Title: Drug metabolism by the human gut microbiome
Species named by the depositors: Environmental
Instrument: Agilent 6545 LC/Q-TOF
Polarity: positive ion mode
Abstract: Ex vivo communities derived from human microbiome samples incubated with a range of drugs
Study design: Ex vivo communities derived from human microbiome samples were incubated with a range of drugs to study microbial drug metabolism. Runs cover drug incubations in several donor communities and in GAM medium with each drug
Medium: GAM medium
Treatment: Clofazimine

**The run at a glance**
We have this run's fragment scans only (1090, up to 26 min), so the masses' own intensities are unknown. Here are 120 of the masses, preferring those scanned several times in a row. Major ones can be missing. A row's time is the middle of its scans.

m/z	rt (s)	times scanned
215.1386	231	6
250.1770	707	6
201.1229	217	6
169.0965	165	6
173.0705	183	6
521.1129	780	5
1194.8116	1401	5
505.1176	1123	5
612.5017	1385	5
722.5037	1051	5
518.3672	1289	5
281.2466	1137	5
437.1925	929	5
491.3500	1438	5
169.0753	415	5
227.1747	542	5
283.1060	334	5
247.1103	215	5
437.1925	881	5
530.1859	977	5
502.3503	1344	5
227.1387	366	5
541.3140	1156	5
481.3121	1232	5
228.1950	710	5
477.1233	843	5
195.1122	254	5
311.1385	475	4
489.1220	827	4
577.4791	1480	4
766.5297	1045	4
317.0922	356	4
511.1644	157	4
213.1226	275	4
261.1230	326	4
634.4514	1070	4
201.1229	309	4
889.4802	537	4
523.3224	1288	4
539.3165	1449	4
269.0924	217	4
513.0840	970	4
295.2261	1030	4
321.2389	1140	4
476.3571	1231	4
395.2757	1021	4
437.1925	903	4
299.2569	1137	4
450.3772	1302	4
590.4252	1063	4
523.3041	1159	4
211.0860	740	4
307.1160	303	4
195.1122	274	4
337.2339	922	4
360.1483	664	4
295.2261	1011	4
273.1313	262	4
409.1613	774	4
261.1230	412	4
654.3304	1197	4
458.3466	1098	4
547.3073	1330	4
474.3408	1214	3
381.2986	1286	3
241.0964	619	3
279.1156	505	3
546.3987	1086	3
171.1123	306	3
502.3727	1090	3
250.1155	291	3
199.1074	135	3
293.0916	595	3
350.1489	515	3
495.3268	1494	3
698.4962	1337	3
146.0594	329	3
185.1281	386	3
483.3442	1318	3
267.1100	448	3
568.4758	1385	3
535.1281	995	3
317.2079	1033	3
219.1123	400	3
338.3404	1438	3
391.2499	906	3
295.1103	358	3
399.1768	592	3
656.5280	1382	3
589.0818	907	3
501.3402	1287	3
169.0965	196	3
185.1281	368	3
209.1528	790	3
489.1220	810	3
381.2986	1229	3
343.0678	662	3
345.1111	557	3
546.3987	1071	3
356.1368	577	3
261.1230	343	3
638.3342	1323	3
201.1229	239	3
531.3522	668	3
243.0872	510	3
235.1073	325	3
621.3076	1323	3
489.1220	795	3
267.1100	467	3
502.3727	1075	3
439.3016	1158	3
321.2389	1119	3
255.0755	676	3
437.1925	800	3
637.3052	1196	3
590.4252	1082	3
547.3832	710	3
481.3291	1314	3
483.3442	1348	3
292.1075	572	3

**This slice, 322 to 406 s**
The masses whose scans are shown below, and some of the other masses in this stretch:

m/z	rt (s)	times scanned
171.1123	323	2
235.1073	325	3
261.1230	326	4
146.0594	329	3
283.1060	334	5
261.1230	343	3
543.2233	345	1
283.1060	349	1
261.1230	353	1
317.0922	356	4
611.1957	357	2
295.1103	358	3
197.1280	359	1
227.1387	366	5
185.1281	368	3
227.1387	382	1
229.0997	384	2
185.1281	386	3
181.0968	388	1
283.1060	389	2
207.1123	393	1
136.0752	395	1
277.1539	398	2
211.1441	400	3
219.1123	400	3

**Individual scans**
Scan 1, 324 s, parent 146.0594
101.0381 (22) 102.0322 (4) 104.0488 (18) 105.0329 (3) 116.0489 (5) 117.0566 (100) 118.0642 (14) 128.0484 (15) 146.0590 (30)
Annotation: The ion is C9H8NO+. Estimated probability 1.00.
Assigned peaks: 101.0381: C8H5+ (loss of CH3NO); 104.0488: C7H6N+ (loss of C2H2O); 116.0489: C8H6N+ (loss of CH2O); 117.0566: C8H7N+•; 118.0642: C8H8N+ (loss of CO); 128.0484: C9H6N+ (loss of H2O); 146.0590: C9H8NO+ (precursor)

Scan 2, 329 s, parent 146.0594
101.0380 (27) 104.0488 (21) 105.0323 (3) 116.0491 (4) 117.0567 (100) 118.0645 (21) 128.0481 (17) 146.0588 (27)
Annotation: The ion is C9H8NO+. Estimated probability 1.00.
Assigned peaks: 101.0380: C8H5+ (loss of CH3NO); 104.0488: C7H6N+ (loss of C2H2O); 116.0491: C8H6N+ (loss of CH2O); 117.0567: C8H7N+•; 118.0645: C8H8N+ (loss of CO); 128.0481: C9H6N+ (loss of H2O); 146.0588: C9H8NO+ (precursor)

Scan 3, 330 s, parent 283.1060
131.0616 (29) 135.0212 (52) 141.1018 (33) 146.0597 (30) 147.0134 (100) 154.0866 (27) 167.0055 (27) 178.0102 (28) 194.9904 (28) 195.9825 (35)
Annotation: By mass alone: 141.1018 C7H13N2O+.

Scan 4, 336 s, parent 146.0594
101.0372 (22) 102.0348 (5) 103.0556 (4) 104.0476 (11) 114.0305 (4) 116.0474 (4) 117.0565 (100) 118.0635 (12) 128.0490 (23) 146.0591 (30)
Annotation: Best ion formula, uncertain: C9H8NO+. The call may need more than this one scan. Estimated probability 0.71.
Assigned peaks: 117.0565: C8H7N+•; 128.0490: C9H6N+ (loss of H2O); 146.0591: C9H8NO+ (precursor)

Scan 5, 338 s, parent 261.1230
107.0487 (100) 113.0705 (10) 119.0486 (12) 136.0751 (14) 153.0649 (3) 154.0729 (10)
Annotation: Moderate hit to cyclo(tyrosyl-prolyl), O=C1NC(Cc2ccc(O)cc2)C(=O)N2CCCC12; C14H16N2O3 as [M+H]+. The formula is firmer than the structure.
Assigned peaks: 107.0487: C7H7O+ (loss of C7H10N2O2); 113.0705: C5H9N2O+ (loss of C9H8O2); 119.0486: C8H7O+ (loss of C6H10N2O2); 136.0751: C8H10NO+ (loss of C6H7NO2); 153.0649: C7H9N2O2+ (loss of C7H8O)

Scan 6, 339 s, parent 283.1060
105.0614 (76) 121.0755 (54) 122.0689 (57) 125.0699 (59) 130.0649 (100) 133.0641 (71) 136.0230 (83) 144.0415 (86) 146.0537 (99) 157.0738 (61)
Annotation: By mass alone: 130.0649 C9H8N+, 121.0755 C7H9N2+. Possible markers: 130.0649 (indole methylene).

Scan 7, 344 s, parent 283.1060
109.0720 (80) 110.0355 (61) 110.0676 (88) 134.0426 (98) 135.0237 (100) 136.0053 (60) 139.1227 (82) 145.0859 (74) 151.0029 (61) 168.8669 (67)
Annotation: By mass alone: 139.1227 C8H15N2+.

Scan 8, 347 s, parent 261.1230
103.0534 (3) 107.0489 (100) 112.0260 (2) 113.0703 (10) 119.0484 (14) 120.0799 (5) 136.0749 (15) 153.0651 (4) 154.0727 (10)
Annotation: C14H16N2O3, [M+H]+: cyclo(tyrosyl-prolyl) or an isomer (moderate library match). C(c1ccc(O)cc1)C1NC(=O)C2CCCN2C1=O. Compound class: Carboxylic acids and derivatives.
Assigned peaks: 107.0489: C7H7O+ (loss of C7H10N2O2); 113.0703: C5H9N2O+ (loss of C9H8O2); 119.0484: C8H7O+ (loss of C6H10N2O2); 136.0749: C8H10NO+ (loss of C6H7NO2); 153.0651: C7H9N2O2+ (loss of C7H8O); 154.0727: C7H10N2O2+•

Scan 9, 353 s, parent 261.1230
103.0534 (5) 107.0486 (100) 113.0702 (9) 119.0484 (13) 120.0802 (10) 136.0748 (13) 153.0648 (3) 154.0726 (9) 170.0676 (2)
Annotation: Level 3: C14H16N2O3 | [M+H]+ | cyclo(tyrosyl-prolyl) or isomer | O=C1NC(Cc2ccc(O)cc2)C(=O)N2CCCC12.
Assigned peaks: 107.0486: C7H7O+ (loss of C7H10N2O2); 113.0702: C5H9N2O+ (loss of C9H8O2); 119.0484: C8H7O+ (loss of C6H10N2O2); 136.0748: C8H10NO+ (loss of C6H7NO2); 153.0648: C7H9N2O2+ (loss of C7H8O)

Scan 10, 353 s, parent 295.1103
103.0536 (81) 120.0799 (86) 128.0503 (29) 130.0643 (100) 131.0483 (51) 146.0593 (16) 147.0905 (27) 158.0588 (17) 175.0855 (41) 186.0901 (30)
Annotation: C14H19N2O3S+; most likely C14H18N2O3S as [M+H]+. No structure assigned. Estimated probability 0.99. Likely class: Carboxylic acids and derivatives.
Assigned peaks: 103.0536: C8H7+ (loss of C6H12N2O3S); 120.0799: C8H10N+ (loss of C6H9NO3S); 130.0643: C9H8N+ (loss of C5H11NO3S); 131.0483: C9H7O+ (loss of C5H12N2O2S); 146.0593: C9H8NO+ (loss of C5H11NO2S); 147.0905: C9H11N2+ (loss of C5H8O3S); 158.0588: C10H8NO+ (loss of C4H11NO2S); 175.0855: C10H11N2O+ (loss of C4H8O2S); 186.0901: C12H12NO+ (loss of C2H7NO2S)

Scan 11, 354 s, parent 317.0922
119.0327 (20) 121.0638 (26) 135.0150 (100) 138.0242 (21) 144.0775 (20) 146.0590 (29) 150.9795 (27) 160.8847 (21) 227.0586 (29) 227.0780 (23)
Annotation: Comes out with scan 10, and the two masses fit one molecule, C14H18N2O3S, as [M+H]+ there and [M+Na]+ here. So this ion is probably C14H18N2NaO3S+.

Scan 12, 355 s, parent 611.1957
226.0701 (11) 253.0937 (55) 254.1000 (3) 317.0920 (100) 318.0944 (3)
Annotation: Comes out with scan 10, and the two masses fit one molecule, C14H18N2O3S, as [M+H]+ there and [2M+Na]+ here. So this ion is probably C28H36N4NaO6S2+.
Assigned peaks: 253.0937: C13H14N2NaO2+

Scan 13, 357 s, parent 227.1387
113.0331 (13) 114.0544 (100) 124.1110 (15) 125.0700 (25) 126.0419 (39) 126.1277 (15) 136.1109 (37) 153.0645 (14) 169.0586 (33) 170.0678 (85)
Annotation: [M+H]+ of C11H18N2O3; a weak lead is cyclo(L-Leu-L-4-Hyp), CC(C)CC1NC(=O)C2CC(O)CN2C1=O or something close to it. Estimated probability 0.50.
Candidates for C11H18N2O3 [M+H]+, with the chance of each: cyclo(L-Leu-L-4-Hyp), CC(C)CC1NC(=O)C2CC(O)CN2C1=O (9%); CC(C)CC1NC(=O)C2C(O)CCN2C1=O (5%); none of these (86%)
Assigned peaks: 113.0331: C4H5N2O2+ (loss of C7H14O); 114.0544: C5H8NO2+ (loss of C6H11NO); 124.1110: C8H14N+ (loss of C3H5NO3); 125.0700: C6H9N2O+ (loss of C5H10O2); 126.0419: C5H6N2O2+•; 126.1277: C8H16N+ (loss of C3H3NO3); 136.1109: C9H14N+ (loss of C2H5NO3); 153.0645: C7H9N2O2+ (loss of C4H10O); 170.0678: C7H10N2O3+•

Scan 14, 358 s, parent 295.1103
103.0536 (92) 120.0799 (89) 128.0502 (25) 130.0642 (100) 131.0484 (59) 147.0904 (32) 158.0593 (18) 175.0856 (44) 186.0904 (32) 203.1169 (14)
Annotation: C14H19N2O3S+; most likely C14H18N2O3S as [M+H]+. No structure assigned. Estimated probability 0.99. Likely class: Carboxylic acids and derivatives.
Assigned peaks: 103.0536: C8H7+ (loss of C6H12N2O3S); 120.0799: C8H10N+ (loss of C6H9NO3S); 130.0642: C9H8N+ (loss of C5H11NO3S); 131.0484: C9H7O+ (loss of C5H12N2O2S); 147.0904: C9H11N2+ (loss of C5H8O3S); 158.0593: C10H8NO+ (loss of C4H11NO2S); 175.0856: C10H11N2O+ (loss of C4H8O2S); 186.0904: C12H12NO+ (loss of C2H7NO2S); 203.1169: C12H15N2O+ (loss of C2H4O2S)

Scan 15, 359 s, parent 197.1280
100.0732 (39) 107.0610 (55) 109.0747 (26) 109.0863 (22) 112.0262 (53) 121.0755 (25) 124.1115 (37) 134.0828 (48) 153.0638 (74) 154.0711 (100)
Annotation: Best ion formula, uncertain: C10H17N2O2+.

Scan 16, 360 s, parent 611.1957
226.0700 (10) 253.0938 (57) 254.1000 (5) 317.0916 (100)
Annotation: Elutes with scan 10, and together they fit one molecule, C14H18N2O3S, as [M+H]+ there and [2M+Na]+ here. That would make the ion C28H36N4NaO6S2+.
Assigned peaks: 226.0700: C10H12NO5+; 253.0938: C13H14N2NaO2+

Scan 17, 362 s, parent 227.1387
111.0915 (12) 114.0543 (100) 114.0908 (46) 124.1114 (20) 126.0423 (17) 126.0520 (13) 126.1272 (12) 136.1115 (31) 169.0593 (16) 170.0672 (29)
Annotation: [M+H]+ of C11H18N2O3; a weak lead is cyclo(L-Leu-L-4-Hyp), CC(C)CC1NC(=O)C2CC(O)CN2C1=O or something close to it. Estimated probability 0.51.
Candidates for C11H18N2O3 [M+H]+, with the chance of each: cyclo(L-Leu-L-4-Hyp), CC(C)CC1NC(=O)C2CC(O)CN2C1=O (9%); CC(C)CC1NC(=O)C2C(O)CCN2C1=O (5%); none of these (86%)
Assigned peaks: 111.0915: C6H11N2+ (loss of C5H8O3); 114.0543: C5H8NO2+ (loss of C6H11NO); 114.0908: C6H12NO+ (loss of C5H7NO2); 124.1114: C8H14N+ (loss of C3H5NO3); 126.0423: C5H6N2O2+•; 126.1272: C8H16N+ (loss of C3H3NO3); 136.1115: C9H14N+ (loss of C2H5NO3); 169.0593: C7H9N2O3+ (loss of C4H10); 170.0672: C7H10N2O3+•

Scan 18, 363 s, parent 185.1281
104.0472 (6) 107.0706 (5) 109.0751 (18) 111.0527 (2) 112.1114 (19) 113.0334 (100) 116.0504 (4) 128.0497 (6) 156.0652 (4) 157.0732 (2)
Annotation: C9H17N2O2+; most likely C9H16N2O2 as [M+H]+. No structure assigned. A better scan would help confirm this. Estimated probability 0.77.
Assigned peaks: 109.0751: C6H9N2+ (loss of C3H8O2); 112.1114: C7H14N+ (loss of C2H3NO2); 113.0334: C4H5N2O2+ (loss of C5H12)

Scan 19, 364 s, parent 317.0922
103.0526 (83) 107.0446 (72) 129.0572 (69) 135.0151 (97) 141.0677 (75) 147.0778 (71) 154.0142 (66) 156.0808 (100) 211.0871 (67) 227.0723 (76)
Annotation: Elutes with scan 10, and the two masses fit one molecule, C14H18N2O3S, as [M+H]+ there and [M+Na]+ here. So this ion is probably C14H18N2NaO3S+.
Assigned peaks: 107.0446: C2H7N2O3+; 129.0572: C9H7N+•; 135.0151: C4H4N2NaO2+ (loss of C10H14OS); 147.0778: C8H12NaO+ (loss of C6H6N2O2S); 227.0723: C11H15O3S+ (loss of C3H3N2Na)

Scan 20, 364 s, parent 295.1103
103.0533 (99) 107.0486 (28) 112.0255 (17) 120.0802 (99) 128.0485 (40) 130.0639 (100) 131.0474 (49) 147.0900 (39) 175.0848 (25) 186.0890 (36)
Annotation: C14H19N2O3S+; most likely C14H18N2O3S as [M+H]+. No structure assigned. Estimated probability 0.97. Likely class: Carboxylic acids and derivatives.
Assigned peaks: 103.0533: C8H7+ (loss of C6H12N2O3S); 107.0486: C7H7O+ (loss of C7H12N2O2S); 112.0255: C4H4N2O2+•; 120.0802: C8H10N+ (loss of C6H9NO3S); 128.0485: C9H6N+ (loss of C5H13NO3S); 130.0639: C9H8N+ (loss of C5H11NO3S)

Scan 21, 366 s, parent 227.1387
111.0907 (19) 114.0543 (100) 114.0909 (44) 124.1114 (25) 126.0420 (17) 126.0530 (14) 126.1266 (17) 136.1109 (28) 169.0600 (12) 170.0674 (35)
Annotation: [M+H]+ of C11H18N2O3; a weak lead is cyclo(L-Leu-L-4-Hyp), CC(C)CC1NC(=O)C2CC(O)CN2C1=O or something close to it. Estimated probability 0.51.
Candidates for C11H18N2O3 [M+H]+, with the chance of each: cyclo(L-Leu-L-4-Hyp), CC(C)CC1NC(=O)C2CC(O)CN2C1=O (9%); CC(C)CC1NC(=O)C2C(O)CCN2C1=O (5%); none of these (86%)
Assigned peaks: 111.0907: C6H11N2+ (loss of C5H8O3); 114.0543: C5H8NO2+ (loss of C6H11NO); 114.0909: C6H12NO+ (loss of C5H7NO2); 124.1114: C8H14N+ (loss of C3H5NO3); 126.0420: C5H6N2O2+•; 126.1266: C8H16N+ (loss of C3H3NO3); 136.1109: C9H14N+ (loss of C2H5NO3); 169.0600: C7H9N2O3+ (loss of C4H10); 170.0674: C7H10N2O3+•

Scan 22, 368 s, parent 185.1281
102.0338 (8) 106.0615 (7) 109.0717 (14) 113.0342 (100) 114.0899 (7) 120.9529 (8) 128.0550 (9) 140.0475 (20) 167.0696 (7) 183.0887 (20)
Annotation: C9H17N2O2+; most likely C9H16N2O2 as [M+H]+. No structure assigned. Estimated probability 0.83.
Assigned peaks: 113.0342: C4H5N2O2+ (loss of C5H12)

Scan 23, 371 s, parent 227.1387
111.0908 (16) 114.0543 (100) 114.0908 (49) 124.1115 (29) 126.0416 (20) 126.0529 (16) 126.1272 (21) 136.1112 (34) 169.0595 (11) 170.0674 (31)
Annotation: [M+H]+ of C11H18N2O3; a weak lead is cyclo(L-Leu-L-4-Hyp), CC(C)CC1NC(=O)C2CC(O)CN2C1=O or something close to it. Estimated probability 0.51.
Candidates for C11H18N2O3 [M+H]+, with the chance of each: cyclo(L-Leu-L-4-Hyp), CC(C)CC1NC(=O)C2CC(O)CN2C1=O (9%); CC(C)CC1NC(=O)C2C(O)CCN2C1=O (5%); none of these (86%)
Assigned peaks: 111.0908: C6H11N2+ (loss of C5H8O3); 114.0543: C5H8NO2+ (loss of C6H11NO); 114.0908: C6H12NO+ (loss of C5H7NO2); 124.1115: C8H14N+ (loss of C3H5NO3); 126.0416: C5H6N2O2+•; 126.1272: C8H16N+ (loss of C3H3NO3); 136.1112: C9H14N+ (loss of C2H5NO3); 169.0595: C7H9N2O3+ (loss of C4H10); 170.0674: C7H10N2O3+•

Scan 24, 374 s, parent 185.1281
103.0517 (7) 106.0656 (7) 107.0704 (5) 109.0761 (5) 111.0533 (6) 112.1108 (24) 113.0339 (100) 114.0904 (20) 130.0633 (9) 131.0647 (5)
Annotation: C9H17N2O2+; most likely C9H16N2O2 as [M+H]+. No structure assigned. A better scan would help confirm this. Estimated probability 0.77.
Assigned peaks: 106.0656: C7H8N+; 109.0761: C6H9N2+ (loss of C3H8O2); 112.1108: C7H14N+ (loss of C2H3NO2); 113.0339: C4H5N2O2+ (loss of C5H12); 114.0904: C6H12NO+ (loss of C3H5NO)

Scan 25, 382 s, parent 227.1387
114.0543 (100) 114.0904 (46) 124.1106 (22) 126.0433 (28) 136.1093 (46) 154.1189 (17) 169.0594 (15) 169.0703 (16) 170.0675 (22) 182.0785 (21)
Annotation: C11H19N2O3+; most likely C11H18N2O3 as [M+H]+. No structure assigned. A better scan would help confirm this. Estimated probability 0.82.
Candidates for C11H18N2O3 [M+H]+, with the chance of each: cyclo(L-Leu-L-4-Hyp), CC(C)CC1NC(=O)C2CC(O)CN2C1=O (7%); CC(C)CC1NC(=O)C2C(O)CCN2C1=O (4%); none of these (89%)
Assigned peaks: 114.0543: C5H8NO2+ (loss of C6H11NO); 114.0904: C6H12NO+ (loss of C5H7NO2); 124.1106: C8H14N+ (loss of C3H5NO3); 169.0594: C7H9N2O3+ (loss of C4H10); 170.0675: C7H10N2O3+•

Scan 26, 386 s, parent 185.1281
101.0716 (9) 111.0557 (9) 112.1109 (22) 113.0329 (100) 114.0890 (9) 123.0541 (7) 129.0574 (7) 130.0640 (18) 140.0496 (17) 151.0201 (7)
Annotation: Best ion formula, uncertain: C9H17N2O2+. A better scan would help confirm this. Much of the strong signal is not assigned to this ion.

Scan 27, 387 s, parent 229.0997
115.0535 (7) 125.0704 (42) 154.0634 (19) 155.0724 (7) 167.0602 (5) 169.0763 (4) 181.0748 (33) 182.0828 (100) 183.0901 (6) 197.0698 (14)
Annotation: Best ion formula, uncertain: C10H17N2O2S+. Much of the strong signal is not assigned to this ion.

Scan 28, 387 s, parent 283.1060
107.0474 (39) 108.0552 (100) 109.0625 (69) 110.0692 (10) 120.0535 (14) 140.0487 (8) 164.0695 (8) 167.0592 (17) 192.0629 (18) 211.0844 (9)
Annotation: Tentative formulas, best first: C11H16ClN6O+ 0.10. By mass alone: 108.0552 C5H6N3+.

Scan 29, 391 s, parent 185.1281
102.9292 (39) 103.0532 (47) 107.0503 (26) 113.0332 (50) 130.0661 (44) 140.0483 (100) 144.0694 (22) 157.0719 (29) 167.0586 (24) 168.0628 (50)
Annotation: The ion is C9H17N2O2+. A better scan would help confirm this. Much of the strong signal is not assigned to this ion.

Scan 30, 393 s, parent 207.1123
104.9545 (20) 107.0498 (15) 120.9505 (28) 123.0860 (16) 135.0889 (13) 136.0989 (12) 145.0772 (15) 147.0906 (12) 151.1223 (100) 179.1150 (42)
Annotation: C11H15N2O2+; most likely C11H14N2O2 as [M+H]+. No structure assigned.

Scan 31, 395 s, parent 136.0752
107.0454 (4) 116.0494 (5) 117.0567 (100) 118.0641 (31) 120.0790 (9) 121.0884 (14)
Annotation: The ion is C8H10NO+. Possibly formed in the source. Estimated probability 1.00.
Assigned peaks: 117.0567: C8H7N+•; 118.0641: C8H8N+ (loss of H2O)

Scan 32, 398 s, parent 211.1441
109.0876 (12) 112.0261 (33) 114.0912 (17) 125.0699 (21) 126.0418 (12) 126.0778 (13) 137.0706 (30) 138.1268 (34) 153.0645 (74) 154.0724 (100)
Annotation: Likely Cyclo(proline-leucine), CC(C)CC1NC(=O)C2CCCN2C1=O or a close isomer (C11H18N2O2, [M+H]+). Estimated probability 0.72. Likely class: Carboxylic acids and derivatives.
Assigned peaks: 112.0261: C4H4N2O2+•; 114.0912: C6H12NO+ (loss of C5H7NO); 125.0699: C6H9N2O+ (loss of C5H10O); 126.0418: C5H6N2O2+•; 137.0706: C7H9N2O+ (loss of C4H10O); 138.1268: C9H16N+ (loss of C2H3NO2); 153.0645: C7H9N2O2+ (loss of C4H10); 154.0724: C7H10N2O2+•

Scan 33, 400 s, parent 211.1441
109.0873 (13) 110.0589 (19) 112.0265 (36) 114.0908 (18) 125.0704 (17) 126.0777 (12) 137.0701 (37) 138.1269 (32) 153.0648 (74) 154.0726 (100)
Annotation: Likely Cyclo(proline-leucine), CC(C)CC1NC(=O)C2CCCN2C1=O or a close isomer (C11H18N2O2, [M+H]+). Estimated probability 0.72. Likely class: Carboxylic acids and derivatives.
Assigned peaks: 110.0589: C6H8NO+ (loss of C5H11NO); 112.0265: C4H4N2O2+•; 114.0908: C6H12NO+ (loss of C5H7NO); 125.0704: C6H9N2O+ (loss of C5H10O); 137.0701: C7H9N2O+ (loss of C4H10O); 138.1269: C9H16N+ (loss of C2H3NO2); 153.0648: C7H9N2O2+ (loss of C4H10); 154.0726: C7H10N2O2+•

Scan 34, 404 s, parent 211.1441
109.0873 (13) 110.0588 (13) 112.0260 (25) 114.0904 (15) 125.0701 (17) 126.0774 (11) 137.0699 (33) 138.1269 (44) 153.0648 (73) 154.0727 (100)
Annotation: Likely Cyclo(proline-leucine), CC(C)CC1NC(=O)C2CCCN2C1=O or a close isomer (C11H18N2O2, [M+H]+). Estimated probability 0.72. Likely class: Carboxylic acids and derivatives.
Assigned peaks: 110.0588: C6H8NO+ (loss of C5H11NO); 112.0260: C4H4N2O2+•; 114.0904: C6H12NO+ (loss of C5H7NO); 125.0701: C6H9N2O+ (loss of C5H10O); 137.0699: C7H9N2O+ (loss of C4H10O); 138.1269: C9H16N+ (loss of C2H3NO2); 153.0648: C7H9N2O2+ (loss of C4H10); 154.0727: C7H10N2O2+•

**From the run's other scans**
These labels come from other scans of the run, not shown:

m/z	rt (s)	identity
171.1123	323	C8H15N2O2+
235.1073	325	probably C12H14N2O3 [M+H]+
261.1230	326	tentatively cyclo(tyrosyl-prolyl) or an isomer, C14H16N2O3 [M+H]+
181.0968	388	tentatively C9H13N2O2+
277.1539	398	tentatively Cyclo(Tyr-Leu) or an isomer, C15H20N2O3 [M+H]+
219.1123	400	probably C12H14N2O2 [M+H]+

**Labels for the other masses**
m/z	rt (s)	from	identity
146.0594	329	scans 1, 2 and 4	C9H8NO+
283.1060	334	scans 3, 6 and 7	not assigned
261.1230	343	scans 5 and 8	tentatively cyclo(tyrosyl-prolyl) or an isomer, C14H16N2O3 [M+H]+
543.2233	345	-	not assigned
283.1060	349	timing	probably [M+Na]+ of the molecule that gives 261.1230 (tentatively cyclo(tyrosyl-prolyl) or an isomer)
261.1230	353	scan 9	tentatively cyclo(tyrosyl-prolyl) or an isomer, C14H16N2O3 [M+H]+
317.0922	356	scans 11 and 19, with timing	probably [M+Na]+ of the molecule that gives 295.1103 (C14H18N2O3S)
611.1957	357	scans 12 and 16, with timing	probably [2M+Na]+ of the molecule that gives 295.1103 (C14H18N2O3S)
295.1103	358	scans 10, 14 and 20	probably C14H18N2O3S [M+H]+
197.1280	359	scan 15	tentatively C10H17N2O2+
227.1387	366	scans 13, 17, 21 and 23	tentatively cyclo(L-Leu-L-4-Hyp) or an isomer, C11H18N2O3 [M+H]+
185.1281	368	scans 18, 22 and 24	probably C9H16N2O2 [M+H]+
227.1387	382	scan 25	probably C11H18N2O3 [M+H]+
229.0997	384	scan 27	tentatively C10H17N2O2S+ (the spectrum may be mixed)
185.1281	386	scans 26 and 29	tentatively C9H17N2O2+ (the spectrum may be mixed)
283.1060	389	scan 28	not assigned
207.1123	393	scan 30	probably C11H14N2O2 [M+H]+
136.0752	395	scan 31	C8H10NO+
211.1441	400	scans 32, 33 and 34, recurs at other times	likely Cyclo(proline-leucine) or an isomer, C11H18N2O2 [M+H]+ (perhaps background, or a peak's tail)

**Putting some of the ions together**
- At 353 s, 2 masses probably come from one molecule, tentatively cyclo(tyrosyl-prolyl) or an isomer (C14H16N2O3): 261.1230 [M+H]+ and 283.1060 [M+Na]+.
- At 358 s, 3 masses probably come from one molecule, C14H18N2O3S: 295.1103 [M+H]+, 317.0922 [M+Na]+ and 611.1957 [2M+Na]+.